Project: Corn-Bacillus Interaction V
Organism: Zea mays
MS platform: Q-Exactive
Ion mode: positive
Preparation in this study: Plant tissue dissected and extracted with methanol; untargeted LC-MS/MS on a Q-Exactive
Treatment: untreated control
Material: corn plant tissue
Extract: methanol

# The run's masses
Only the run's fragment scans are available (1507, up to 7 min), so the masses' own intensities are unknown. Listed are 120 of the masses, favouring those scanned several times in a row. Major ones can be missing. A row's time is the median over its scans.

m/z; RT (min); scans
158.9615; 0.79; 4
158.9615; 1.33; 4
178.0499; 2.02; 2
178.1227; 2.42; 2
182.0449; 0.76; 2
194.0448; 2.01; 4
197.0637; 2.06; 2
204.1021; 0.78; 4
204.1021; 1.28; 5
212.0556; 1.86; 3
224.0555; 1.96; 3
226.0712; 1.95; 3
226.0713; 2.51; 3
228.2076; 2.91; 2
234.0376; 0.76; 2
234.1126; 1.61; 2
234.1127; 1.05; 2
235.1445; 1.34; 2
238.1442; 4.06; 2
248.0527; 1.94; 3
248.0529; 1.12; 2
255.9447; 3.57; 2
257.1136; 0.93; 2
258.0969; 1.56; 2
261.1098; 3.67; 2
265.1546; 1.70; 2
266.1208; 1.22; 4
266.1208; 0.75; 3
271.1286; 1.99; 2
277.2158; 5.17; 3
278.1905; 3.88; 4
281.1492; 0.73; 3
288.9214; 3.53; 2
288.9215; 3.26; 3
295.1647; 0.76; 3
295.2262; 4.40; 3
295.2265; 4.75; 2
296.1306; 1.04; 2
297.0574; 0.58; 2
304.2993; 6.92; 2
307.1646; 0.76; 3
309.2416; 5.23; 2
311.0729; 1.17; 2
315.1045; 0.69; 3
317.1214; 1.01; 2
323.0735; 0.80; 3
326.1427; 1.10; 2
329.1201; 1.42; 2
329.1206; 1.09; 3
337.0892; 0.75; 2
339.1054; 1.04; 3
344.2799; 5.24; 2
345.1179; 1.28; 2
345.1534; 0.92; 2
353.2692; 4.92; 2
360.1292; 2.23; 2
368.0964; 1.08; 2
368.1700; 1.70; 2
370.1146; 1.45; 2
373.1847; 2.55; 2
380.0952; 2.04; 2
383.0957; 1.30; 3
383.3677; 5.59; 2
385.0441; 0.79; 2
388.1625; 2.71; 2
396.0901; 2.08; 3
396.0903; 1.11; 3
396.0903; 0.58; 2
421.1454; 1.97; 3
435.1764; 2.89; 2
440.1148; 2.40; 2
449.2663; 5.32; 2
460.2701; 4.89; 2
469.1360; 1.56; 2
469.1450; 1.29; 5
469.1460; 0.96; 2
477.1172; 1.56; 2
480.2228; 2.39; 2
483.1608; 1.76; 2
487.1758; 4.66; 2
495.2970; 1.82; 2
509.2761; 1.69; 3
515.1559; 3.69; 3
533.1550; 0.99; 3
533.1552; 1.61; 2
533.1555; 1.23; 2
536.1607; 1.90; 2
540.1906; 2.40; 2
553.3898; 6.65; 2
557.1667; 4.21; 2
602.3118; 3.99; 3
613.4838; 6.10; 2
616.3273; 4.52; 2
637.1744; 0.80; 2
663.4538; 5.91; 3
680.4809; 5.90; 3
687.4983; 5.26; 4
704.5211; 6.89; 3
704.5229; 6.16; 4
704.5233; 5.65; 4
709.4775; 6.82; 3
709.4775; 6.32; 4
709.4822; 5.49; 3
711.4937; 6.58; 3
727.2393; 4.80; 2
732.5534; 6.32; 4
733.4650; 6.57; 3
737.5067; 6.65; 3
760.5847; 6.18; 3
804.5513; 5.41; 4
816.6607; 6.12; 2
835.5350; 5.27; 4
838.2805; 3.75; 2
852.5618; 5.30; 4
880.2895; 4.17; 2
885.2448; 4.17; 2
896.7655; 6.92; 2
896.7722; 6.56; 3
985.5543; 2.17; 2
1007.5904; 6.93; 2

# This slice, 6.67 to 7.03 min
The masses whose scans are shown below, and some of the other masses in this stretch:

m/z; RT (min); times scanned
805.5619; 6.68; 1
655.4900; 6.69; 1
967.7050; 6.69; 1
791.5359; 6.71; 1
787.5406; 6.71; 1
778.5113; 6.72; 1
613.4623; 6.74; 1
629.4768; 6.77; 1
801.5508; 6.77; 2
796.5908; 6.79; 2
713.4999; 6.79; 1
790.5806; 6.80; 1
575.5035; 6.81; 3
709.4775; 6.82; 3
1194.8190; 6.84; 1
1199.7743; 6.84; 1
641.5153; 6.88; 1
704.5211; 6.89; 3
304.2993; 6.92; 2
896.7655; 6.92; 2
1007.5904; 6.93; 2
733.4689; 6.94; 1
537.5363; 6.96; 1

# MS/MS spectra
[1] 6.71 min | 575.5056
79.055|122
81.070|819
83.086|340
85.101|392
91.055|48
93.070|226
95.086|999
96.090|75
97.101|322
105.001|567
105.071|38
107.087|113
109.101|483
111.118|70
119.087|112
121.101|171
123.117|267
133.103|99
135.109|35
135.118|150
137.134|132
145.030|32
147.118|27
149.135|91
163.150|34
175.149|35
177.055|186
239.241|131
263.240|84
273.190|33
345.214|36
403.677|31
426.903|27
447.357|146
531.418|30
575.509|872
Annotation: Fragments with one fitting formula: 123.117 C9H15+, 121.101 C9H13+, 111.118 C8H15+, 109.101 C8H13+, 97.101 C7H13+, 95.086 C7H11+, 93.070 C7H9+, 85.101 C6H13+, 83.086 C6H11+, 81.070 C6H9+.

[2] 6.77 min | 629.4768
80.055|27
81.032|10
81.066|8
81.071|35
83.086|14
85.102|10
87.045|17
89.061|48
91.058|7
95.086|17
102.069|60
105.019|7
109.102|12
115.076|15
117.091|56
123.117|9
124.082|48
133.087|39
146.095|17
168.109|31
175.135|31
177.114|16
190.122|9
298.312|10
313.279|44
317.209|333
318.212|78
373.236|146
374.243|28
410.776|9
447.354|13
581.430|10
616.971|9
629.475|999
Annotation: Tentative composition C37H66NaO6+.
Fragment ions:
m/z 629.475 C37H66NaO6+ precursor
m/z 373.236 C21H34NaO4+
m/z 317.209 C18H30NaO3+
m/z 117.091 C6H13O2+
m/z 115.076 C6H11O2+
m/z 95.086 C7H11+
m/z 87.045 C4H7O2+
m/z 83.086 C6H11+
m/z 81.071 C6H9+

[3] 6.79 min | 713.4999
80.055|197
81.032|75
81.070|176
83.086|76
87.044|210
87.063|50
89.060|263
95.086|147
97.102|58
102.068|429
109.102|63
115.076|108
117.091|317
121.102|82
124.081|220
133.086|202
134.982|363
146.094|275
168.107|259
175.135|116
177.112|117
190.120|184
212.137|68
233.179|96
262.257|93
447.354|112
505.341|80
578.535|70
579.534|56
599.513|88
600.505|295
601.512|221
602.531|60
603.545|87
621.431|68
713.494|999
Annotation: Fragments with one fitting formula: 133.086 C6H13O3+, 117.091 C6H13O2+, 115.076 C6H11O2+, 95.086 C7H11+, 89.060 C4H9O2+, 87.044 C4H7O2+, 83.086 C6H11+, 81.070 C6H9+. Possible markers: 133.086 (polyethylene glycol unit), 89.060 (polyethylene glycol unit).

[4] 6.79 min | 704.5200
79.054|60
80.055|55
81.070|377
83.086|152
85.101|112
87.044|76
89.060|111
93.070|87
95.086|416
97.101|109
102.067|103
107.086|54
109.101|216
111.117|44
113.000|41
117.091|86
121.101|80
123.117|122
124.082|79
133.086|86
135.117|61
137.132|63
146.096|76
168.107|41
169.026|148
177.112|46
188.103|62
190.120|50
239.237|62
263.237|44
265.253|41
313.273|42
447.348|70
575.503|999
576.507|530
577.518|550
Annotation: Ion C38H75NO8P+, likely [M+NH4]+ of C38H71O8P; structure open. Confidence 0.94. Class: Glycerophospholipids.
Fragment ions:
m/z 577.518 C37H69O4+
m/z 575.503 C37H67O4+
m/z 313.273 C19H37O3+
m/z 265.253 C18H33O+
m/z 263.237 C18H31O+
m/z 239.237 C16H31O+
m/z 169.026 C4H10O5P+
m/z 137.132 C10H17+
m/z 135.117 C10H15+
m/z 123.117 C9H15+
m/z 121.101 C9H13+
m/z 117.091 C6H13O2+
m/z 113.000 CH6O4P+
m/z 111.117 C8H15+
m/z 109.101 C8H13+
m/z 107.086 C8H11+
m/z 97.101 C7H13+
m/z 95.086 C7H11+
m/z 93.070 C7H9+
m/z 87.044 C4H7O2+
m/z 85.101 C6H13+
m/z 83.086 C6H11+
m/z 81.070 C6H9+
m/z 79.054 C6H7+

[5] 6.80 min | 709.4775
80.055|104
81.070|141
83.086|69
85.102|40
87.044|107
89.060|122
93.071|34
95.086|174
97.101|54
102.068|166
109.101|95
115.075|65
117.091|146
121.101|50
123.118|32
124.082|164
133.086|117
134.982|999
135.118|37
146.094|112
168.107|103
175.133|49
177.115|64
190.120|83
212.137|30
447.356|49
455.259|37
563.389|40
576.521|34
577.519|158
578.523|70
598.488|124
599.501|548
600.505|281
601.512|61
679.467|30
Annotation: Comes out with scan 4, and together they fit one molecule, C38H71O8P, as [M+NH4]+ there and [M+Na]+ here. The ion is then C38H71NaO8P+.
Candidates for C38H71O8P [M+Na]+, with the chance of each:
CCCCCC=CCC=CCCCCCCCC(=O)OC(COC(=O)CCCCCCCCCCCCCCC)COP(=O)(O)OC 0.21
CCCC=CCC=CCCCCCCCC(=O)OC(COC(=O)CCCCCCCCCCCCCCCCC)COP(=O)(O)OC 0.04
CCCCCC=CCC=CCCCCCCCCCC(=O)OC(COC(=O)CCCCCCCCCCCCC)COP(=O)(O)OC 0.03
CCCCCCC=CCC=CCCCCCCCC(=O)OC(COC(=O)CCCCCCCCCCCCCC)COP(=O)(O)OC 0.03
not listed 0.69
Fragment ions:
m/z 599.501 C37H68NaO4+
m/z 175.133 C9H19O3+
m/z 134.982 CH5NaO4P+
m/z 121.101 C9H13+
m/z 117.091 C6H13O2+
m/z 115.075 C6H11O2+
m/z 109.101 C8H13+
m/z 97.101 C7H13+
m/z 95.086 C7H11+
m/z 87.044 C4H7O2+
m/z 85.102 C6H13+
m/z 83.086 C6H11+
m/z 81.070 C6H9+

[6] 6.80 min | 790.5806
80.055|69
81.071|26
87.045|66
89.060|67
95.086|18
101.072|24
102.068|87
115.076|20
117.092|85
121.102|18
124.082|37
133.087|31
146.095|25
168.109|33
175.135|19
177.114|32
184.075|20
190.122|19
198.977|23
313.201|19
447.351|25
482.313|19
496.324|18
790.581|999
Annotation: Tentatively the lipid HexCer 38:3;O3 (C44H81NO9, [M+Na]+). Another ion of the same compound would help confirm this. Confidence 0.61.
Fragment ions:
m/z 790.581 C44H81NNaO9+ precursor
m/z 496.324 C25H47NNaO7+
m/z 482.313 C26H44NO7+
m/z 313.201 C17H29O5+
m/z 190.122 C12H16NO+
m/z 184.075 C12H10NO+
m/z 175.135 C12H17N+•
m/z 115.076 C6H11O2+
m/z 95.086 C7H11+
m/z 87.045 C4H7O2+
m/z 81.071 C6H9+

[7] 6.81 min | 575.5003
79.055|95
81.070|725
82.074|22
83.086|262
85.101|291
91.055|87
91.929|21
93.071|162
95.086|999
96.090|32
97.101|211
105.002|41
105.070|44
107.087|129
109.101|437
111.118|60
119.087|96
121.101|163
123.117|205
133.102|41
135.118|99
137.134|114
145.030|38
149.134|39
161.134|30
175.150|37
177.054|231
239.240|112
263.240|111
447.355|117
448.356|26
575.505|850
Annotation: Fragments with one fitting formula: 123.117 C9H15+, 121.101 C9H13+, 111.118 C8H15+, 109.101 C8H13+, 97.101 C7H13+, 95.086 C7H11+, 85.101 C6H13+, 83.086 C6H11+, 81.070 C6H9+. Formula candidates: C32H67N2O6+, score 0.13.

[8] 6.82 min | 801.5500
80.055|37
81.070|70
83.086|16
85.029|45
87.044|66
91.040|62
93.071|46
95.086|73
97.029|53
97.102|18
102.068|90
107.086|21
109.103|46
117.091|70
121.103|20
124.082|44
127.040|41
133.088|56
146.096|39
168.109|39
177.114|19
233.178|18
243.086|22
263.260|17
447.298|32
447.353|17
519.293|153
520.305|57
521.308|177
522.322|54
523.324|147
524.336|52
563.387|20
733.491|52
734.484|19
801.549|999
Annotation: Tentative composition C45H78NaO10+. This scan alone may not settle the call. Confidence 0.69.
Fragment ions:
m/z 801.549 C45H78NaO10+ precursor
m/z 524.336 C29H48O8+•
m/z 521.308 C27H46NaO8+
m/z 520.305 C29H44O8+•
m/z 243.086 C11H15O6+
m/z 117.091 C6H13O2+
m/z 107.086 C8H11+
m/z 97.102 C7H13+
m/z 97.029 C5H5O2+
m/z 95.086 C7H11+
m/z 93.071 C7H9+
m/z 87.044 C4H7O2+
m/z 85.029 C4H5O2+
m/z 83.086 C6H11+
m/z 81.070 C6H9+

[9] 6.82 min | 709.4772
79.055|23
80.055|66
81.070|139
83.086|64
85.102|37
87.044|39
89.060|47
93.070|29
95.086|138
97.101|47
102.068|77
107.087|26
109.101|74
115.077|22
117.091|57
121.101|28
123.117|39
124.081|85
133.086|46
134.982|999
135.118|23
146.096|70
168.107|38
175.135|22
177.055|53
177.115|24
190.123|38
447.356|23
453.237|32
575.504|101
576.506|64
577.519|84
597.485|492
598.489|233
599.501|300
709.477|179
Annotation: Appears at about the same time as scan 4, and the two masses fit one molecule, C38H71O8P, as [M+NH4]+ there and [M+Na]+ here. The ion is then C38H71NaO8P+.
Candidates for C38H71O8P [M+Na]+, with the chance of each:
CCCCCC=CCC=CCCCCCCCC(=O)OC(COC(=O)CCCCCCCCCCCCCCC)COP(=O)(O)OC 0.21
CCCC=CCC=CCCCCCCCC(=O)OC(COC(=O)CCCCCCCCCCCCCCCCC)COP(=O)(O)OC 0.04
CCCCCC=CCC=CCCCCCCCCCC(=O)OC(COC(=O)CCCCCCCCCCCCC)COP(=O)(O)OC 0.03
CCCCCCC=CCC=CCCCCCCCC(=O)OC(COC(=O)CCCCCCCCCCCCCC)COP(=O)(O)OC 0.03
not listed 0.69
Fragment ions:
m/z 709.477 C38H71NaO8P+ precursor
m/z 599.501 C37H68NaO4+
m/z 177.055 C10H9O3+
m/z 134.982 CH5NaO4P+
m/z 117.091 C6H13O2+
m/z 109.101 C8H13+
m/z 97.101 C7H13+
m/z 95.086 C7H11+
m/z 83.086 C6H11+
m/z 81.070 C6H9+

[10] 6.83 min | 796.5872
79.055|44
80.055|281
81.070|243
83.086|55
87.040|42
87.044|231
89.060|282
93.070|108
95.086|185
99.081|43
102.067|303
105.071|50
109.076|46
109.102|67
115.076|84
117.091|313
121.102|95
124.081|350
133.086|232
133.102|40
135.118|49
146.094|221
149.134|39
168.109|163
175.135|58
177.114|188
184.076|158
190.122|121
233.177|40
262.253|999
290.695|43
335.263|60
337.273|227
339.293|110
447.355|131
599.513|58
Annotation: Tentative composition C45H83NO8P+. Confidence 0.59. Class: Glycerophospholipids.
Fragment ions:
m/z 339.293 C24H37N+•
m/z 337.273 C21H37O3+
m/z 262.253 C18H32N+
m/z 190.122 C12H16NO+
m/z 184.076 C12H10NO+
m/z 121.102 C9H13+
m/z 117.091 C6H13O2+
m/z 115.076 C6H11O2+
m/z 109.102 C8H13+
m/z 99.081 C6H11O+
m/z 95.086 C7H11+
m/z 93.070 C7H9+
m/z 87.044 C4H7O2+
m/z 83.086 C6H11+
m/z 81.070 C6H9+
m/z 79.055 C6H7+

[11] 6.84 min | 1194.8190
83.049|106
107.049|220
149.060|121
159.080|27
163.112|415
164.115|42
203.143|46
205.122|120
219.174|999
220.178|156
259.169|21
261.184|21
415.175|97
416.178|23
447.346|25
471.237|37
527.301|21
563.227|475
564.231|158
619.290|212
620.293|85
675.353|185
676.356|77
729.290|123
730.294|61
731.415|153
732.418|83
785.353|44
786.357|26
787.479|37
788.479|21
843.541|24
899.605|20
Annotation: Likely Antioxidant 1010, CC(C)(C)c1cc(CCC(=O)OCC(COC(=O)CCc2cc(C(C)(C)C)c(O)c(C(C)(C)C)c2)(COC(=O)CCc2cc(C(C)(C)C)c(O)c(C(C)(C)C)c2)COC(=O)CCc2cc(C(C)(C)C)c(O)c(C(C)(C)C)c2)cc(C(C)(C)C)c1O (C73H108O12, [M+NH4]+). Confidence 0.84.
Candidates for C73H108O12 [M+NH4]+, with the chance of each:
Antioxidant 1010, CC(C)(C)c1cc(CCC(=O)OCC(COC(=O)CCc2cc(C(C)(C)C)c(O)c(C(C)(C)C)c2)(COC(=O)CCc2cc(C(C)(C)C)c(O)c(C(C)(C)C)c2)COC(=O)CCc2cc(C(C)(C)C)c(O)c(C(C)(C)C)c2)cc(C(C)(C)C)c1O 0.84
not listed 0.16
Fragment ions:
m/z 785.353 C45H53O12+
m/z 731.415 C44H59O9+
m/z 729.290 C41H45O12+
m/z 675.353 C40H51O9+
m/z 415.175 C23H27O7+
m/z 219.174 C15H23O+ from *Cc1cc(C(C)(C)C)c(O)c(C(C)(C)C)c1
m/z 205.122 C13H17O2+
m/z 203.143 C14H19O+
m/z 163.112 C11H15O+
m/z 149.060 C9H9O2+
m/z 107.049 C7H7O+ hydroxybenzyl
m/z 83.049 C5H7O+

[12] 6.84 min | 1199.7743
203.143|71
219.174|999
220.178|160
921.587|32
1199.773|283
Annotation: Appears at about the same time as scan 11, and together they fit one molecule, C73H108O12, as [M+NH4]+ there and [M+Na]+ here. Best structure, with high confidence: Antioxidant 1010, CC(C)(C)c1cc(CCC(=O)OCC(COC(=O)CCc2cc(C(C)(C)C)c(O)c(C(C)(C)C)c2)(COC(=O)CCc2cc(C(C)(C)C)c(O)c(C(C)(C)C)c2)COC(=O)CCc2cc(C(C)(C)C)c(O)c(C(C)(C)C)c2)cc(C(C)(C)C)c1O (C73H108O12, [M+Na]+). Confidence 0.96.
Candidates for C73H108O12 [M+Na]+, with the chance of each:
Antioxidant 1010, CC(C)(C)c1cc(CCC(=O)OCC(COC(=O)CCc2cc(C(C)(C)C)c(O)c(C(C)(C)C)c2)(COC(=O)CCc2cc(C(C)(C)C)c(O)c(C(C)(C)C)c2)COC(=O)CCc2cc(C(C)(C)C)c(O)c(C(C)(C)C)c2)cc(C(C)(C)C)c1O 0.96
not listed 0.04
Fragment ions:
m/z 1199.773 C73H108NaO12+ precursor
m/z 219.174 C15H23O+ from *Cc1cc(C(C)(C)C)c(O)c(C(C)(C)C)c1
m/z 203.143 C14H19O+

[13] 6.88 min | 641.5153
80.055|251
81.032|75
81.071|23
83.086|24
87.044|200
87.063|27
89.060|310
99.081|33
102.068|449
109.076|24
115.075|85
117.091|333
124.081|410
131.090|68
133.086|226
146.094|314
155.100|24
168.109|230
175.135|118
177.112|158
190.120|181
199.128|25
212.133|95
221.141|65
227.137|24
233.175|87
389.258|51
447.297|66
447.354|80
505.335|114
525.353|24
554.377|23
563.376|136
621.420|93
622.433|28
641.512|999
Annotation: Fragments with one fitting formula: 133.086 C6H13O3+, 115.075 C6H11O2+, 109.076 C6H9N2+, 99.081 C6H11O+, 89.060 C4H9O2+, 87.044 C4H7O2+, 83.086 C6H11+, 81.071 C6H9+. Possible markers: 133.086 (polyethylene glycol unit), 89.060 (polyethylene glycol unit).

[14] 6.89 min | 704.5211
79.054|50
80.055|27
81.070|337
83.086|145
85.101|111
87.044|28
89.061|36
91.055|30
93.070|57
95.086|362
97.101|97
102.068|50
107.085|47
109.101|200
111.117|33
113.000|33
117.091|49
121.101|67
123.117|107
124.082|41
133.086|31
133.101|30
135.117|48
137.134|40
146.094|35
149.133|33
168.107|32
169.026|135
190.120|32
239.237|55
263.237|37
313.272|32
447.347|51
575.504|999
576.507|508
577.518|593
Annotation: Ion C38H75NO8P+, likely [M+NH4]+ of C38H71O8P; structure open. Confidence 0.95.
Fragment ions:
m/z 577.518 C37H69O4+
m/z 575.504 C37H67O4+
m/z 239.237 C16H31O+
m/z 169.026 C4H10O5P+
m/z 135.117 C10H15+
m/z 123.117 C9H15+
m/z 121.101 C9H13+
m/z 117.091 C6H13O2+
m/z 109.101 C8H13+
m/z 107.085 C8H11+
m/z 97.101 C7H13+
m/z 95.086 C7H11+
m/z 93.070 C7H9+
m/z 85.101 C6H13+
m/z 83.086 C6H11+
m/z 81.070 C6H9+
m/z 79.054 C6H7+

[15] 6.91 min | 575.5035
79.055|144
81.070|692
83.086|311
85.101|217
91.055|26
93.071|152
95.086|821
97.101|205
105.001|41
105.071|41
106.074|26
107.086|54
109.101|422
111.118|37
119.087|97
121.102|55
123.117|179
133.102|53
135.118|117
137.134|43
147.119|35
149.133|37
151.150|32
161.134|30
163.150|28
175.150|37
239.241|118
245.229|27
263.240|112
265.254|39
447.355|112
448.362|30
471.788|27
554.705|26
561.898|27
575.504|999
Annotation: Tentative composition C37H67O4+. The call may need more than this one scan. Confidence 0.67.
Fragment ions:
m/z 575.504 C37H67O4+ precursor
m/z 149.133 C11H17+
m/z 133.102 C10H13+
m/z 123.117 C9H15+
m/z 121.102 C9H13+
m/z 111.118 C8H15+
m/z 109.101 C8H13+
m/z 107.086 C8H11+
m/z 105.071 C8H9+
m/z 97.101 C7H13+
m/z 95.086 C7H11+
m/z 93.071 C7H9+
m/z 85.101 C6H13+
m/z 83.086 C6H11+
m/z 81.070 C6H9+
m/z 79.055 C6H7+

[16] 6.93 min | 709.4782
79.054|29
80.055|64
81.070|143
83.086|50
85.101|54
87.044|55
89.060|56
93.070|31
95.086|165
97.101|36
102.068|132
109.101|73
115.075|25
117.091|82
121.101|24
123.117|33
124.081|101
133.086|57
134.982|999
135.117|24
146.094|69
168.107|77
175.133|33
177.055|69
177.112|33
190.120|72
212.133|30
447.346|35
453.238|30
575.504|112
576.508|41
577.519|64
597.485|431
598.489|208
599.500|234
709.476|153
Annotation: Appears at about the same time as scan 4, and the two masses fit one molecule, C38H71O8P, as [M+NH4]+ there and [M+Na]+ here. The ion is then C38H71NaO8P+.
Candidates for C38H71O8P [M+Na]+, with the chance of each:
CCCCCC=CCC=CCCCCCCCC(=O)OC(COC(=O)CCCCCCCCCCCCCCC)COP(=O)(O)OC 0.21
CCCC=CCC=CCCCCCCCC(=O)OC(COC(=O)CCCCCCCCCCCCCCCCC)COP(=O)(O)OC 0.04
CCCCCC=CCC=CCCCCCCCCCC(=O)OC(COC(=O)CCCCCCCCCCCCC)COP(=O)(O)OC 0.03
CCCCCCC=CCC=CCCCCCCCC(=O)OC(COC(=O)CCCCCCCCCCCCCC)COP(=O)(O)OC 0.03
not listed 0.69
Fragment ions:
m/z 709.476 C38H71NaO8P+ precursor
m/z 599.500 C37H68NaO4+
m/z 177.055 C10H9O3+
m/z 134.982 CH5NaO4P+
m/z 117.091 C6H13O2+
m/z 109.101 C8H13+
m/z 95.086 C7H11+
m/z 87.044 C4H7O2+
m/z 85.101 C6H13+
m/z 83.086 C6H11+
m/z 81.070 C6H9+

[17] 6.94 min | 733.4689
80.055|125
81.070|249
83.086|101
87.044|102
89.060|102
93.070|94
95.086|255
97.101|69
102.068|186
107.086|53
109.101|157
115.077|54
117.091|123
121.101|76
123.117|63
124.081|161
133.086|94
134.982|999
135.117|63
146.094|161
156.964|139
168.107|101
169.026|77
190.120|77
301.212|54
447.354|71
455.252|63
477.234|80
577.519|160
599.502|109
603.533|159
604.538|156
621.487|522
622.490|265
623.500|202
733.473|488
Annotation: Fragments with one fitting formula: 135.117 C10H15+, 123.117 C9H15+, 121.101 C9H13+, 109.101 C8H13+, 107.086 C8H11+, 97.101 C7H13+, 95.086 C7H11+, 93.070 C7H9+, 89.060 C4H9O2+, 87.044 C4H7O2+, 83.086 C6H11+, 81.070 C6H9+.

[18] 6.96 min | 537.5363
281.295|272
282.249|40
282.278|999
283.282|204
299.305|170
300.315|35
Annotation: [M+H]+ of C34H68N2O2; a weak lead is N-[2-(hexadecanoylamino)ethyl]hexadecanamide, CCCCCCCCCCCCCCCC(=O)NCCNC(=O)CCCCCCCCCCCCCCC or something close to it. Confidence 0.68. Class: Fatty Acyls.
Fragment ions:
m/z 299.305 C18H39N2O+
m/z 282.278 C18H36NO+
m/z 281.295 C18H37N2+

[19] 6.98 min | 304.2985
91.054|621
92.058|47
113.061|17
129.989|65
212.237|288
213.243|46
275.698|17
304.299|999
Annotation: Benzododecinium, CCCCCCCCCCCC[N+](C)(C)Cc1ccccc1 or a close isomer (C21H38N, [M]+). Confidence 0.93.
Fragment ions:
m/z 304.299 C21H38N+ precursor
m/z 212.237 C14H30N+ loss of C7H8
m/z 91.054 C7H7+

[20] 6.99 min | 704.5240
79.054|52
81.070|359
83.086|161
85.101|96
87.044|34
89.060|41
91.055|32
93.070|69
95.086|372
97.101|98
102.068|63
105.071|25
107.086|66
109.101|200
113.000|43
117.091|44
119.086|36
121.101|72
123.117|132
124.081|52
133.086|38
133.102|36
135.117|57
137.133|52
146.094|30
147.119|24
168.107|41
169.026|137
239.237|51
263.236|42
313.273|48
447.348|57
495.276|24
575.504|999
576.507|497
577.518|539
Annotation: Ion C38H75NO8P+, likely [M+NH4]+ of C38H71O8P; structure open. Confidence 0.96.
Fragment ions:
m/z 577.518 C37H69O4+
m/z 575.504 C37H67O4+
m/z 313.273 C19H37O3+
m/z 263.236 C18H31O+
m/z 239.237 C16H31O+
m/z 169.026 C4H10O5P+
m/z 137.133 C10H17+
m/z 135.117 C10H15+
m/z 123.117 C9H15+
m/z 121.101 C9H13+
m/z 117.091 C6H13O2+
m/z 113.000 CH6O4P+
m/z 109.101 C8H13+
m/z 107.086 C8H11+
m/z 97.101 C7H13+
m/z 95.086 C7H11+
m/z 93.070 C7H9+
m/z 85.101 C6H13+
m/z 83.086 C6H11+
m/z 81.070 C6H9+
m/z 79.054 C6H7+

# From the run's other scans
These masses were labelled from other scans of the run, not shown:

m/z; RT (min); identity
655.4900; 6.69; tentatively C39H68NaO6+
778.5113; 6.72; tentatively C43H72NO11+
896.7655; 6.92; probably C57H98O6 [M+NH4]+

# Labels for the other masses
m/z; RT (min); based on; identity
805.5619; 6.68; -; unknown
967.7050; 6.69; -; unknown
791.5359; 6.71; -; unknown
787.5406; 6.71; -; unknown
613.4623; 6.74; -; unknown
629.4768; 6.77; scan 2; tentatively C37H66NaO6+
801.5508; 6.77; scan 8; tentatively C45H78NaO10+
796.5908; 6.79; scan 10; tentatively C45H83NO8P+
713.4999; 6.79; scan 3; unknown
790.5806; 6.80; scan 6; tentatively HexCer 38:3;O3, C44H81NO9 [M+Na]+
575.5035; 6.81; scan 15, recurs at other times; tentatively C37H67O4+ (perhaps background, or a peak's tail)
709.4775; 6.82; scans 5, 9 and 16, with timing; probably [M+Na]+ of the molecule that gives 704.5211 (C38H71O8P)
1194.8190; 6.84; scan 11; likely Antioxidant 1010, C73H108O12 [M+NH4]+, usually a lab contaminant
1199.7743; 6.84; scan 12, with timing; probably [M+Na]+ of the molecule that gives 1194.8190 (likely Antioxidant 1010), usually a lab contaminant
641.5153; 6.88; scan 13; unknown
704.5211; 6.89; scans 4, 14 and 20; probably C38H71O8P [M+NH4]+
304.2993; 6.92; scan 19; Benzododecinium or an isomer, C21H38N [M]+, usually a lab contaminant
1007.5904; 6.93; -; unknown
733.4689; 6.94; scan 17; unknown
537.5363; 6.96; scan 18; tentatively N-[2-(hexadecanoylamino)ethyl]hexadecanamide or an isomer, C34H68N2O2 [M+H]+, usually a lab contaminant

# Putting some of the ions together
- At 6.84 min, 2 masses probably come from one molecule, likely Antioxidant 1010 (C73H108O12), usually a lab contaminant: 1194.8190 [M+NH4]+ and 1199.7743 [M+Na]+.
- At 6.89 min, 2 masses probably come from one molecule, C38H71O8P: 704.5211 [M+NH4]+ and 709.4775 [M+Na]+.